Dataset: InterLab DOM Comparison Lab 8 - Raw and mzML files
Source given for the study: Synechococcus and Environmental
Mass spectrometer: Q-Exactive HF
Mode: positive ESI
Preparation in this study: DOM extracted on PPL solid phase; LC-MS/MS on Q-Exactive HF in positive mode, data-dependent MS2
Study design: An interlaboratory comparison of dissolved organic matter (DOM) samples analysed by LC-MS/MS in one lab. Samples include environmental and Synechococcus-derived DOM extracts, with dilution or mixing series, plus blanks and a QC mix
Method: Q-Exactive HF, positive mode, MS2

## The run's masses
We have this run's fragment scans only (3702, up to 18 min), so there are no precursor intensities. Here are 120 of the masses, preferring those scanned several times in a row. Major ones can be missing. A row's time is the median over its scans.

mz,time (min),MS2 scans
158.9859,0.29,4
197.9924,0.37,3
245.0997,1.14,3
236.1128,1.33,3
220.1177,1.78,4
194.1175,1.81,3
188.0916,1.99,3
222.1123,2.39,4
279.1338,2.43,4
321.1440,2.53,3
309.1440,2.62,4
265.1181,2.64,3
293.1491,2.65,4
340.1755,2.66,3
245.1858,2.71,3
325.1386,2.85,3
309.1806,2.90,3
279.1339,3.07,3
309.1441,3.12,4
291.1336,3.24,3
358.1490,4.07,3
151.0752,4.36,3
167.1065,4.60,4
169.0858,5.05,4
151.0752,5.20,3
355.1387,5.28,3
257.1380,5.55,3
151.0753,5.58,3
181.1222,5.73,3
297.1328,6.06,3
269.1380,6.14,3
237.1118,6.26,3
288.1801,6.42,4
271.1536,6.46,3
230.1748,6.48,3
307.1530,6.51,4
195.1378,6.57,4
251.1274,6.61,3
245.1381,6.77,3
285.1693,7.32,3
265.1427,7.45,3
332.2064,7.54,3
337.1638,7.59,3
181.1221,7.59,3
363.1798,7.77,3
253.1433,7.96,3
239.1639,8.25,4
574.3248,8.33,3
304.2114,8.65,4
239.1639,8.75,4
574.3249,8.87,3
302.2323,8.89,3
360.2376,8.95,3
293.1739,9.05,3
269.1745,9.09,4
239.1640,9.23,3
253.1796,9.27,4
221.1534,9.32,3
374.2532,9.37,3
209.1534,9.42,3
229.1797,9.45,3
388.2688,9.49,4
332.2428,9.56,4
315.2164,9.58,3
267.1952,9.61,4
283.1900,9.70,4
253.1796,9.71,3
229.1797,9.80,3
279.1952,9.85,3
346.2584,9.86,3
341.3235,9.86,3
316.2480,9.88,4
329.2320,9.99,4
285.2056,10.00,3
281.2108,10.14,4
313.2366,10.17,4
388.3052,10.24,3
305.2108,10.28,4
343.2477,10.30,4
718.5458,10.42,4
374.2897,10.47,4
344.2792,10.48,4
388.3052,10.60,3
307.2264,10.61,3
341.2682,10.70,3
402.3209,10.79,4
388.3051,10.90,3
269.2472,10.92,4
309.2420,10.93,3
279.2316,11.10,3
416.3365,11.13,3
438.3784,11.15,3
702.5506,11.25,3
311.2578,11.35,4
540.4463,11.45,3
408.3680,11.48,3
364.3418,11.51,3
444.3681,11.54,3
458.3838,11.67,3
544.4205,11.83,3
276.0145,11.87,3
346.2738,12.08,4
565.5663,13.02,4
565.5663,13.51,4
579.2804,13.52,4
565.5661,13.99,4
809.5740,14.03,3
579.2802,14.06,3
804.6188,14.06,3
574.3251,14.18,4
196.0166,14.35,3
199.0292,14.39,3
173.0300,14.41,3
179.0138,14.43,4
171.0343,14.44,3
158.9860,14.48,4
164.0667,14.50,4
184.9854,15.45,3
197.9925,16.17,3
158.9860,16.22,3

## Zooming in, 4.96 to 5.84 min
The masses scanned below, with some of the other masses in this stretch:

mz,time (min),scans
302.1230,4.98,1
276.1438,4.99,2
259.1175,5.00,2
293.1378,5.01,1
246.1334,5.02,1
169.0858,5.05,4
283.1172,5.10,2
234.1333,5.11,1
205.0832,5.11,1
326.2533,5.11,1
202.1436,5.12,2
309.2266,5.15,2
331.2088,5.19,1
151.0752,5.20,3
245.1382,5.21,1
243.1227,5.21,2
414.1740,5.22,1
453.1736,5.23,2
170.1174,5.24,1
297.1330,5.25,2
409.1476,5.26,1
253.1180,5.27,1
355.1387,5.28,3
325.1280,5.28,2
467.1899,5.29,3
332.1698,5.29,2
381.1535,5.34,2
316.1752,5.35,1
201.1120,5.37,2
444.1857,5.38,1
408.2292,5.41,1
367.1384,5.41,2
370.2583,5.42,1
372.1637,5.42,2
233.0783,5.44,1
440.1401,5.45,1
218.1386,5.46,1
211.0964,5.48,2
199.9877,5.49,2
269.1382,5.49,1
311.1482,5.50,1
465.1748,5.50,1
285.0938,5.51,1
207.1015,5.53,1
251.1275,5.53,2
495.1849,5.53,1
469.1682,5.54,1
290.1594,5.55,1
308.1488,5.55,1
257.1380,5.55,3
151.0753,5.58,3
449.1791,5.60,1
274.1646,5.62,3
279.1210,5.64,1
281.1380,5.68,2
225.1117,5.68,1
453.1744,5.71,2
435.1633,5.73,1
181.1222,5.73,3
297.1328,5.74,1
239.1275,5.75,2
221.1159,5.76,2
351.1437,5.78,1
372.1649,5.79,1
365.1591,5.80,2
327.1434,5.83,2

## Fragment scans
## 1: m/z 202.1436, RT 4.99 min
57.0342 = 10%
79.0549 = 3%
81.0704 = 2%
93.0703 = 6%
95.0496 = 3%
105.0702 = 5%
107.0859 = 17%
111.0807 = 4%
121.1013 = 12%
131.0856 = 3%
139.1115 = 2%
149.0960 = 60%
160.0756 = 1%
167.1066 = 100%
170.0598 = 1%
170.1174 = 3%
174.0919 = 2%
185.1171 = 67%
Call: Ion C10H20NO3+, likely [M+NH4]+ of C10H16O3; structure open. Confidence 0.97.
Candidates for C10H16O3 [M+NH4]+, with the chance of each:
17% CC(=O)CCCCC1CCC(=O)O1 (in silico)
3% CC(=O)CCC1CC(=O)OC1(C)C
3% 6,6-dimethyl-5-(2-oxopropyl)oxan-2-one, CC(=O)CC1CCC(=O)OC1(C)C
77% something else
Peak formulas, by exact mass:
185.1171: C10H17O3+ (loss of NH3)
167.1066: C10H15O2+ (loss of H2O + NH3)
149.0960: C10H13O+ (loss of 2 H2O + NH3)
121.1013: C9H13+
107.0859: C8H11+
105.0702: C8H9+
93.0703: C7H9+
57.0342: C3H5O+

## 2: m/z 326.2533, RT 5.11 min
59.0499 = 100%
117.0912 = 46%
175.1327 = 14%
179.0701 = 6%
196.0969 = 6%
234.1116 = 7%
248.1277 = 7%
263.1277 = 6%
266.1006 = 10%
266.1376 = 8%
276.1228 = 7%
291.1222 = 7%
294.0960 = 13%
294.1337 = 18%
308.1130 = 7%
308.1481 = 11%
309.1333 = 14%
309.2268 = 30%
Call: Likely PPG (5), CC(O)COC(C)COC(C)COC(C)COC(C)CO or a close isomer (C15H32O6, [M+NH4]+). Confidence 0.79.
Candidates for C15H32O6 [M+NH4]+, with the chance of each:
28% PPG (5), CC(O)COC(C)COC(C)COC(C)COC(C)CO
9% OCCCOCCCOCCCOCCCOCCCO
63% something else
Peak formulas, by exact mass:
309.2268: C15H33O6+ (loss of NH3)
175.1327: C9H19O3+
117.0912: C6H13O2+
59.0499: C3H7O+

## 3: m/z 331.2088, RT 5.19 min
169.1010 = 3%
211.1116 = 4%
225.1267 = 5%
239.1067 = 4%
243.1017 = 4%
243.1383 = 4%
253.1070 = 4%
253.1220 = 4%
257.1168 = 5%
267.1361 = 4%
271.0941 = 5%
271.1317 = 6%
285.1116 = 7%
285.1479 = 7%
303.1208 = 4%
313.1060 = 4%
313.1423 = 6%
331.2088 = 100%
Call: Comes out with scan 2, and together they fit one molecule, C15H32O6, as [M+NH4]+ there and [M+Na]+ here. That would make the ion C15H32NaO6+.

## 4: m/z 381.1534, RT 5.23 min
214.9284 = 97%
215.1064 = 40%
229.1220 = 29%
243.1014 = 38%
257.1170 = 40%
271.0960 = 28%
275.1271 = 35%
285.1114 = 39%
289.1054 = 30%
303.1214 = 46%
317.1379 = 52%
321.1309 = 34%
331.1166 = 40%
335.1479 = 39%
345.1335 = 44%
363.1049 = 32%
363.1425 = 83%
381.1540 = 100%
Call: Ion C19H25O8+, likely [M+H]+ of C19H24O8; structure open. Confidence 0.85.
Peak formulas, by exact mass:
381.1540: precursor
345.1335: C19H21O6+ (loss of 2 H2O)
317.1379: C18H21O5+ (loss of CH2O2 + H2O)
271.0960: C16H15O4+
257.1170: C16H17O3+
243.1014: C15H15O3+
229.1220: C15H17O2+
215.1064: C14H15O2+

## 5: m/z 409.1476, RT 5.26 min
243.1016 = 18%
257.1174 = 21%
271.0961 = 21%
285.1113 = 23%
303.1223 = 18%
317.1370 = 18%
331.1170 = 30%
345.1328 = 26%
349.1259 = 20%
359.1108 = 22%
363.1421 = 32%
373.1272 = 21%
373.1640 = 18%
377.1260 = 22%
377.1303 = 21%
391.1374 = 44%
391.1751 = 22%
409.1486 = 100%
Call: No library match. No confident formula. Precursor loses H2O to 391.1374, 2 H2O to 373.1272, CH2O2 to 363.1421, CH2O2 + H2O to 345.1328.

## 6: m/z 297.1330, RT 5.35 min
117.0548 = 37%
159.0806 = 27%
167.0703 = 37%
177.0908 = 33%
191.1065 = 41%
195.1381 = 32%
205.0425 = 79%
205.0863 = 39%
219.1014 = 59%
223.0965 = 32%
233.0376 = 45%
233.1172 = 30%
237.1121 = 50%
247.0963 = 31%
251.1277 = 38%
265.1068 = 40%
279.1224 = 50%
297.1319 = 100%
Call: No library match. No confident formula. Precursor loses H2O to 279.1224, CH4O to 265.1068, CH2O2 to 251.1277, C2H4O2 to 237.1121. Small ions: 117.0548 C5H9O3+.

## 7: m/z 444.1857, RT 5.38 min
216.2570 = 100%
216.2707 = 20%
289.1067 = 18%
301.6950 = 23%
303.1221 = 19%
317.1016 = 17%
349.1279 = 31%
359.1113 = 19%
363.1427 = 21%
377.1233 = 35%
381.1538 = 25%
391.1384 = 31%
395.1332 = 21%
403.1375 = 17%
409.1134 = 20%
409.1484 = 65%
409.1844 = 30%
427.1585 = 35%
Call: Ion C20H30NO10+, likely [M+NH4]+ of C20H26O10; structure open.

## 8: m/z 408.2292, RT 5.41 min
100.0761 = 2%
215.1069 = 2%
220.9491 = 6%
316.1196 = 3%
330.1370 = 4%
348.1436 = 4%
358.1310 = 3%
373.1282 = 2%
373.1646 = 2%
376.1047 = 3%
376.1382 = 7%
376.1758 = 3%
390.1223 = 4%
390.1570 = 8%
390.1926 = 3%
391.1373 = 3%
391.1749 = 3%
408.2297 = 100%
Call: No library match. No confident formula. Small ions: 100.0761 C5H10NO+.

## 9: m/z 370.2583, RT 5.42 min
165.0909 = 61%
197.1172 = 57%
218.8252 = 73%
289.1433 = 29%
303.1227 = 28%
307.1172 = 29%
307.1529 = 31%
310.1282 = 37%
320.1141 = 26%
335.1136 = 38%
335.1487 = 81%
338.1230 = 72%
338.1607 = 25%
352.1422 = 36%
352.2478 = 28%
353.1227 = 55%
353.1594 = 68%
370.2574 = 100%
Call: Tentative composition C20H36NO5+. The call may need more than this one scan. Much of the strong signal is not assigned to this ion.

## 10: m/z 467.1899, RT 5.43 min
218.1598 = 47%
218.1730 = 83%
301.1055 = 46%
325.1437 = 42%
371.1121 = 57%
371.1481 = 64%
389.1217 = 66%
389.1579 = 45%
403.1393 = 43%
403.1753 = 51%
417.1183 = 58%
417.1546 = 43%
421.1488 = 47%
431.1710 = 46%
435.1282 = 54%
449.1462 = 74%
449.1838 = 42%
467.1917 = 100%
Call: The ion is C23H31O10+.

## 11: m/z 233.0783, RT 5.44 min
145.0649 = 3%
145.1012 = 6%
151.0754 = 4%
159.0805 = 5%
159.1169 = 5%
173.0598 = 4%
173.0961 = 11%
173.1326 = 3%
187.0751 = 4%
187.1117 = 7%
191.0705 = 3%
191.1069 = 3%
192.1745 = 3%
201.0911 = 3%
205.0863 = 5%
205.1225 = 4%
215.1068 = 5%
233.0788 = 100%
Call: The ion is C11H14NaO4+. This ion alone may not settle the call.

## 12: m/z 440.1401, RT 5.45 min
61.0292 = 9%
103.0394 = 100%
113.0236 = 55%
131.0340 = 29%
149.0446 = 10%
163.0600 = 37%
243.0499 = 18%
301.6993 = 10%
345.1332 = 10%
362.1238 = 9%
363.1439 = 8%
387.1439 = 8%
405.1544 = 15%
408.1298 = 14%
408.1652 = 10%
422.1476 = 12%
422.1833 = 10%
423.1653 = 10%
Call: Ion C16H26NO13+, likely [M+NH4]+ of C16H22O13; structure open. Confidence 0.86.
Peak formulas, by exact mass:
243.0499: C10H11O7+
163.0600: C6H11O5+
149.0446: C5H9O5+
131.0340: C5H7O4+
113.0236: C5H5O3+
103.0394: C4H7O3+
61.0292: C2H5O2+

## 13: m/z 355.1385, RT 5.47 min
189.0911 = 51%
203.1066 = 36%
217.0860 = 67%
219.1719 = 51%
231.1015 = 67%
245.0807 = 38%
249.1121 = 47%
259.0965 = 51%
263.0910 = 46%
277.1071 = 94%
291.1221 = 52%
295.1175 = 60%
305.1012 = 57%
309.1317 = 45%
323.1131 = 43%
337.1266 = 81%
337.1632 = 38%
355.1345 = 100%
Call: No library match. No confident formula. Precursor loses CH4O to 323.1131, C2H4O2 to 295.1175.

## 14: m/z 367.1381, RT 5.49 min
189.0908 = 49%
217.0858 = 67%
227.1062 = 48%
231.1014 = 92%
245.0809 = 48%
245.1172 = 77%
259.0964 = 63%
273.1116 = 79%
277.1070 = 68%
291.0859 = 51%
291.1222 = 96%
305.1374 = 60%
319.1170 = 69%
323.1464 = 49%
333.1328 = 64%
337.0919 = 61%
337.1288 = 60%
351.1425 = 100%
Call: Tentative composition C18H23O8+. Confidence 0.72.
Peak formulas, by exact mass:
337.1288: C17H21O7+ (loss of CH2O)
337.0919: C16H17O8+ (loss of C2H6)
291.0859: C15H15O6+ (loss of C3H8O2)
277.1070: C15H17O5+ (loss of C3H6O3)
259.0964: C15H15O4+
245.1172: C15H17O3+
245.0809: C14H13O4+
231.1014: C14H15O3+
227.1062: C15H15O2+
217.0858: C13H13O3+
189.0908: C12H13O2+

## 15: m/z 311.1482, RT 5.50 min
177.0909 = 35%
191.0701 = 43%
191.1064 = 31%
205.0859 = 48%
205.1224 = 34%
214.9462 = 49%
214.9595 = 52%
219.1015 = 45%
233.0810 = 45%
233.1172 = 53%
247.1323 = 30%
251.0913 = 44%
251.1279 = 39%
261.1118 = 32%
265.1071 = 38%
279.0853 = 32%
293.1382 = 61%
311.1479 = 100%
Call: Tentative composition C16H23O6+. Confidence 0.84.
Peak formulas, by exact mass:
311.1479: precursor
293.1382: C16H21O5+ (loss of H2O)
265.1071: C14H17O5+ (loss of C2H6O)
261.1118: C15H17O4+
251.1279: C14H19O4+ (loss of C2H4O2)
251.0913: C13H15O5+ (loss of C3H8O)
247.1323: C15H19O3+ (loss of CH2O2 + H2O)
233.1172: C14H17O3+ (loss of C2H6O3)
233.0810: C13H13O4+
219.1015: C13H15O3+ (loss of C3H8O3)
205.1224: C13H17O2+
205.0859: C12H13O3+
191.1064: C12H15O2+
191.0701: C11H11O3+
177.0909: C11H13O2+

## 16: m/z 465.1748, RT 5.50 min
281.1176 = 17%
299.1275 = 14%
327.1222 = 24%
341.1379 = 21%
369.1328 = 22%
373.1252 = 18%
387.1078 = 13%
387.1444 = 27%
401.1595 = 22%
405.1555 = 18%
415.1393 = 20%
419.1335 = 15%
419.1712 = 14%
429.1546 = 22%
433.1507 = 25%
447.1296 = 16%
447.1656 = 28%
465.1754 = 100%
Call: Ion C23H29O10+, likely [M+H]+ of C23H28O10; structure open. Confidence 0.78.
Peak formulas, by exact mass:
465.1754: precursor
447.1656: C23H27O9+ (loss of H2O)
433.1507: C22H25O9+ (loss of CH4O)
429.1546: C23H25O8+ (loss of 2 H2O)
419.1712: C22H27O8+ (loss of CH2O2)
419.1335: C21H23O9+ (loss of C2H6O)
415.1393: C22H23O8+
405.1555: C21H25O8+ (loss of C2H4O2)
401.1595: C22H25O7+ (loss of CH2O2 + H2O)
387.1444: C21H23O7+ (loss of C2H6O3)
387.1078: C20H19O8+
299.1275: C18H19O4+
281.1176: C18H17O3+

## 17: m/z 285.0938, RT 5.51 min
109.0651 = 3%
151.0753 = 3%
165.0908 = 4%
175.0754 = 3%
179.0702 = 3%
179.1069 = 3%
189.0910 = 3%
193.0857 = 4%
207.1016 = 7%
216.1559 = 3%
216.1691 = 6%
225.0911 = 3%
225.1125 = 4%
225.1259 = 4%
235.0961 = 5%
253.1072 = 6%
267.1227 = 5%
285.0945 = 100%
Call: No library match. No confident formula. Small ions: 109.0651 C7H9O+.

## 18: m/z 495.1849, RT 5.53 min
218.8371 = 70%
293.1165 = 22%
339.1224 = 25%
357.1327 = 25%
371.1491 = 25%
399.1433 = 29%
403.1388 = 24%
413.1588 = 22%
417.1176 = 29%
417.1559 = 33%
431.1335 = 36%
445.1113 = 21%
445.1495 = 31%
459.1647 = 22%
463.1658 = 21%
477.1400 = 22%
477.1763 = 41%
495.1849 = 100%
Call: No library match. No confident formula. Precursor loses H2O to 477.1763, 2 H2O to 459.1647.

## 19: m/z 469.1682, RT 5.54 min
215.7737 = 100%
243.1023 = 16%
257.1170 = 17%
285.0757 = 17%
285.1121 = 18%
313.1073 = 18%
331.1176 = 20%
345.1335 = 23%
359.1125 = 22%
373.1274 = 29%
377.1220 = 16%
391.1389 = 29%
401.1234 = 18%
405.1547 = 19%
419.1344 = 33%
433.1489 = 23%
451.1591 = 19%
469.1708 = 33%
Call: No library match. No confident formula. Precursor loses H2O to 451.1591, 2 H2O to 433.1489.

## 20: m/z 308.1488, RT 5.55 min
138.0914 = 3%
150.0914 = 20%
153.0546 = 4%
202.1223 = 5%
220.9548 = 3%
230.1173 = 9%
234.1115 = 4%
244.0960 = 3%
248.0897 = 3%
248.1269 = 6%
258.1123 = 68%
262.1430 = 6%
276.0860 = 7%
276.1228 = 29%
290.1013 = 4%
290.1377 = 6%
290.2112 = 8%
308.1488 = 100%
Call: Ion C16H22NO5+, likely [M+H]+ of C16H21NO5; structure open. Confidence 0.89.
Peak formulas, by exact mass:
308.1488: precursor
276.1228: C15H18NO4+ (loss of CH4O)
258.1123: C15H16NO3+
230.1173: C14H16NO2+ (loss of C2H6O3)
202.1223: C13H16NO+
153.0546: C8H9O3+
150.0914: C9H12NO+
138.0914: C8H12NO+

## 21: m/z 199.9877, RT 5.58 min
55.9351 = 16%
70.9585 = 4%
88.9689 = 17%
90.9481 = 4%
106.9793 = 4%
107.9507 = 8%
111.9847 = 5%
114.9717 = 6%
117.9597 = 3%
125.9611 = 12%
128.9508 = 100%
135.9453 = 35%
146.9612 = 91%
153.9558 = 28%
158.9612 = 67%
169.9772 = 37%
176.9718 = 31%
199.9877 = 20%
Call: Likely inorganic or metal-containing ion. Confidence 0.80.

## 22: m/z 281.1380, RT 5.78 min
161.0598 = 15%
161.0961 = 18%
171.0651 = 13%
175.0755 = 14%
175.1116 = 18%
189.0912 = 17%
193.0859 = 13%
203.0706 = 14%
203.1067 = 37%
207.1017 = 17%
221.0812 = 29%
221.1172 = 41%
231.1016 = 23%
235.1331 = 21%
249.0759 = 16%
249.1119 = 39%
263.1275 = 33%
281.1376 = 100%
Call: The ion is C15H21O5+. Confidence 1.00.
Peak formulas, by exact mass:
281.1376: precursor
263.1275: C15H19O4+ (loss of H2O)
249.1119: C14H17O4+ (loss of CH4O)
235.1331: C14H19O3+ (loss of CH2O2)
231.1016: C14H15O3+
221.1172: C13H17O3+ (loss of C2H4O2)
221.0812: C12H13O4+ (loss of C3H8O)
207.1017: C12H15O3+ (loss of C3H6O2)
203.1067: C13H15O2+ (loss of C2H6O3)
203.0706: C12H11O3+
193.0859: C11H13O3+ (loss of C4H8O2)
189.0912: C12H13O2+ (loss of C3H8O3)
175.1116: C12H15O+
175.0755: C11H11O2+
171.0651: C8H11O4+
161.0961: C11H13O+
161.0598: C10H9O2+

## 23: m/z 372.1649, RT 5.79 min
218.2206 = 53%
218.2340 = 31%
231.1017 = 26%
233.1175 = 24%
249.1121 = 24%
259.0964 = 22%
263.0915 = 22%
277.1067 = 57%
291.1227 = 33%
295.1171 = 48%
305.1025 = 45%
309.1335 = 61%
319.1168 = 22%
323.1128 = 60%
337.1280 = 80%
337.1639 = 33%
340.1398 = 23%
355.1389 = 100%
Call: The ion is C17H26NO8+. Confidence 1.00.
Peak formulas, by exact mass:
355.1389: C17H23O8+ (loss of NH3)
340.1398: C16H22NO7+ (loss of CH4O)
337.1280: C17H21O7+ (loss of H2O + NH3)
323.1128: C16H19O7+
309.1335: C16H21O6+ (loss of CH5NO2)
305.1025: C16H17O6+
291.1227: C16H19O5+
277.1067: C15H17O5+
263.0915: C14H15O5+
259.0964: C15H15O4+
249.1121: C14H17O4+
233.1175: C14H17O3+
231.1017: C14H15O3+

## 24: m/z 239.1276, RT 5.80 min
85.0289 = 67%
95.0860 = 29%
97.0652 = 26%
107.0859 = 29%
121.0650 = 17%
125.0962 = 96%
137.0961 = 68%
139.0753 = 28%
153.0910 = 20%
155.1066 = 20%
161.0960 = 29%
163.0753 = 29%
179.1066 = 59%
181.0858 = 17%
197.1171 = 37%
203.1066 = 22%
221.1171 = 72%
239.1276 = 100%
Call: The ion is C13H19O4+. Confidence 1.00.
Peak formulas, by exact mass:
239.1276: precursor
221.1171: C13H17O3+ (loss of H2O)
203.1066: C13H15O2+ (loss of 2 H2O)
197.1171: C11H17O3+ (loss of C2H2O)
181.0858: C10H13O3+ (loss of C3H6O)
179.1066: C11H15O2+ (loss of C2H4O2)
163.0753: C10H11O2+ (loss of C3H8O2)
161.0960: C11H13O+ (loss of C2H6O3)
155.1066: C9H15O2+ (loss of C4H4O2)
153.0910: C9H13O2+ (loss of C4H6O2)
139.0753: C8H11O2+
137.0961: C9H13O+
125.0962: C8H13O+
121.0650: C8H9O+
107.0859: C8H11+
97.0652: C6H9O+
95.0860: C7H11+
85.0289: C4H5O2+

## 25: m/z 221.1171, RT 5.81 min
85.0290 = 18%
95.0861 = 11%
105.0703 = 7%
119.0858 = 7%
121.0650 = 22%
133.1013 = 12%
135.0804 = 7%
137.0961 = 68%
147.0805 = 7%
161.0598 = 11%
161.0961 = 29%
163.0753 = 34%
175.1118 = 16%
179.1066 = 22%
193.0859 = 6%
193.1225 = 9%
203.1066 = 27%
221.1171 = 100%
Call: The ion is C13H17O3+. Confidence 1.00.
Peak formulas, by exact mass:
221.1171: precursor
203.1066: C13H15O2+ (loss of H2O)
193.1225: C12H17O2+ (loss of CO)
193.0859: C11H13O3+ (loss of C2H4)
179.1066: C11H15O2+ (loss of C2H2O)
175.1118: C12H15O+ (loss of CH2O2)
163.0753: C10H11O2+ (loss of C3H6O)
161.0961: C11H13O+ (loss of C2H4O2)
161.0598: C10H9O2+ (loss of C3H8O)
147.0805: C10H11O+ (loss of C3H6O2)
137.0961: C9H13O+ (loss of C4H4O2)
135.0804: C9H11O+ (loss of C4H6O2)
133.1013: C10H13+ (loss of C3H4O3)
121.0650: C8H9O+
119.0858: C9H11+
105.0703: C8H9+
95.0861: C7H11+
85.0290: C4H5O2+

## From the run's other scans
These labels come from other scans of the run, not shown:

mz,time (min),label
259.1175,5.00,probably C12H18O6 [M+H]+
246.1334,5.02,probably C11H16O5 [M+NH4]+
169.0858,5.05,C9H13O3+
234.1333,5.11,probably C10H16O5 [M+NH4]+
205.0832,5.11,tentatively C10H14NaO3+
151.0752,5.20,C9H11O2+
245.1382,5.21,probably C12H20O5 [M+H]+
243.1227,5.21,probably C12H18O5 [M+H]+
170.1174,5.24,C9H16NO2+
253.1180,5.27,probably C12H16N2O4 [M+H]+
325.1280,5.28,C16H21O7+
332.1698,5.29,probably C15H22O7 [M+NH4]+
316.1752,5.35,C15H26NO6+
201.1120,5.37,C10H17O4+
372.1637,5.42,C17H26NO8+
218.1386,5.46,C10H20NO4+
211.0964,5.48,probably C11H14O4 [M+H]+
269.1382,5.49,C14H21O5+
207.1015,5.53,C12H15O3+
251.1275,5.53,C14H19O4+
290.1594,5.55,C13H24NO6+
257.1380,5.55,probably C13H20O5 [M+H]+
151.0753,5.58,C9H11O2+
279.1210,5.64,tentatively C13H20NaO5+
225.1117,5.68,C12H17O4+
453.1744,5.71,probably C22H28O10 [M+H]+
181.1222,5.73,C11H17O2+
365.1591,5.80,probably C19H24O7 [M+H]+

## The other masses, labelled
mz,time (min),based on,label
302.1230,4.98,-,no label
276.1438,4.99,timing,probably [M+NH4]+ of the molecule that gives 259.1175 (C12H18O6)
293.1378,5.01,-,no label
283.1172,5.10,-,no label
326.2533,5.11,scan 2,"likely PPG (5) or an isomer, C15H32O6 [M+NH4]+, usually a lab contaminant"
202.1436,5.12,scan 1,probably C10H16O3 [M+NH4]+
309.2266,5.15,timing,"probably [M+H]+ of the molecule that gives 326.2533 (likely PPG (5) or an isomer), usually a lab contaminant"
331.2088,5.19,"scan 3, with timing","probably [M+Na]+ of the molecule that gives 326.2533 (likely PPG (5) or an isomer), usually a lab contaminant"
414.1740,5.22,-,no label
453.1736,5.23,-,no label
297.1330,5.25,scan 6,no label
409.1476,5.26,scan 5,no label
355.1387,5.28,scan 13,no label
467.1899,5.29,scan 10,probably C23H31O10+
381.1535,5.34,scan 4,probably C19H24O8 [M+H]+
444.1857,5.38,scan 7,probably C20H26O10 [M+NH4]+
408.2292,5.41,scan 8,no label
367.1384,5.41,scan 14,tentatively C18H23O8+
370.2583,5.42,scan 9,tentatively C20H36NO5+ (the spectrum may be mixed)
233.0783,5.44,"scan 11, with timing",probably [M+Na]+ of the molecule that gives 211.0964 (C11H14O4)
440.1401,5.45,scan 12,probably C16H22O13 [M+NH4]+
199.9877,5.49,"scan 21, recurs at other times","probably an inorganic or metal-containing ion (perhaps background, or a peak's tail)"
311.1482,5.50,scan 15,tentatively C16H23O6+
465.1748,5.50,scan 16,probably C23H28O10 [M+H]+
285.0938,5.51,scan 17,no label
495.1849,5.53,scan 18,no label
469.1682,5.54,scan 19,no label
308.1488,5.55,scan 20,probably C16H21NO5 [M+H]+
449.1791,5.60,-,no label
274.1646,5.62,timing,probably [M+NH4]+ of the molecule that gives 257.1380 (C13H20O5)
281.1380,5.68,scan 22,C15H21O5+
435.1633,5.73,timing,probably [M+H-H2O]+ of the molecule that gives 453.1744 (C22H28O10)
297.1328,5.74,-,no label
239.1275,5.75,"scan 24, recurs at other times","C13H19O4+ (perhaps background, or a peak's tail)"
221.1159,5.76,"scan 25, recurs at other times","C13H17O3+ (perhaps background, or a peak's tail)"
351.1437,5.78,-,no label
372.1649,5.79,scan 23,C17H26NO8+
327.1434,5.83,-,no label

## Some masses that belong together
- At 5.00 min, 2 masses probably come from one molecule, C12H18O6: 259.1175 [M+H]+ and 276.1438 [M+NH4]+.
- At 5.11 min, 3 masses probably come from one molecule, likely PPG (5) or an isomer (C15H32O6), usually a lab contaminant: 326.2533 [M+NH4]+, 309.2266 [M+H]+ and 331.2088 [M+Na]+.
- At 5.48 min, 2 masses probably come from one molecule, C11H14O4: 211.0964 [M+H]+ and 233.0783 [M+Na]+.
- At 5.55 min, 2 masses probably come from one molecule, C13H20O5: 257.1380 [M+H]+ and 274.1646 [M+NH4]+.
- At 5.71 min, 2 masses probably come from one molecule, C22H28O10: 453.1744 [M+H]+ and 435.1633 [M+H-H2O]+.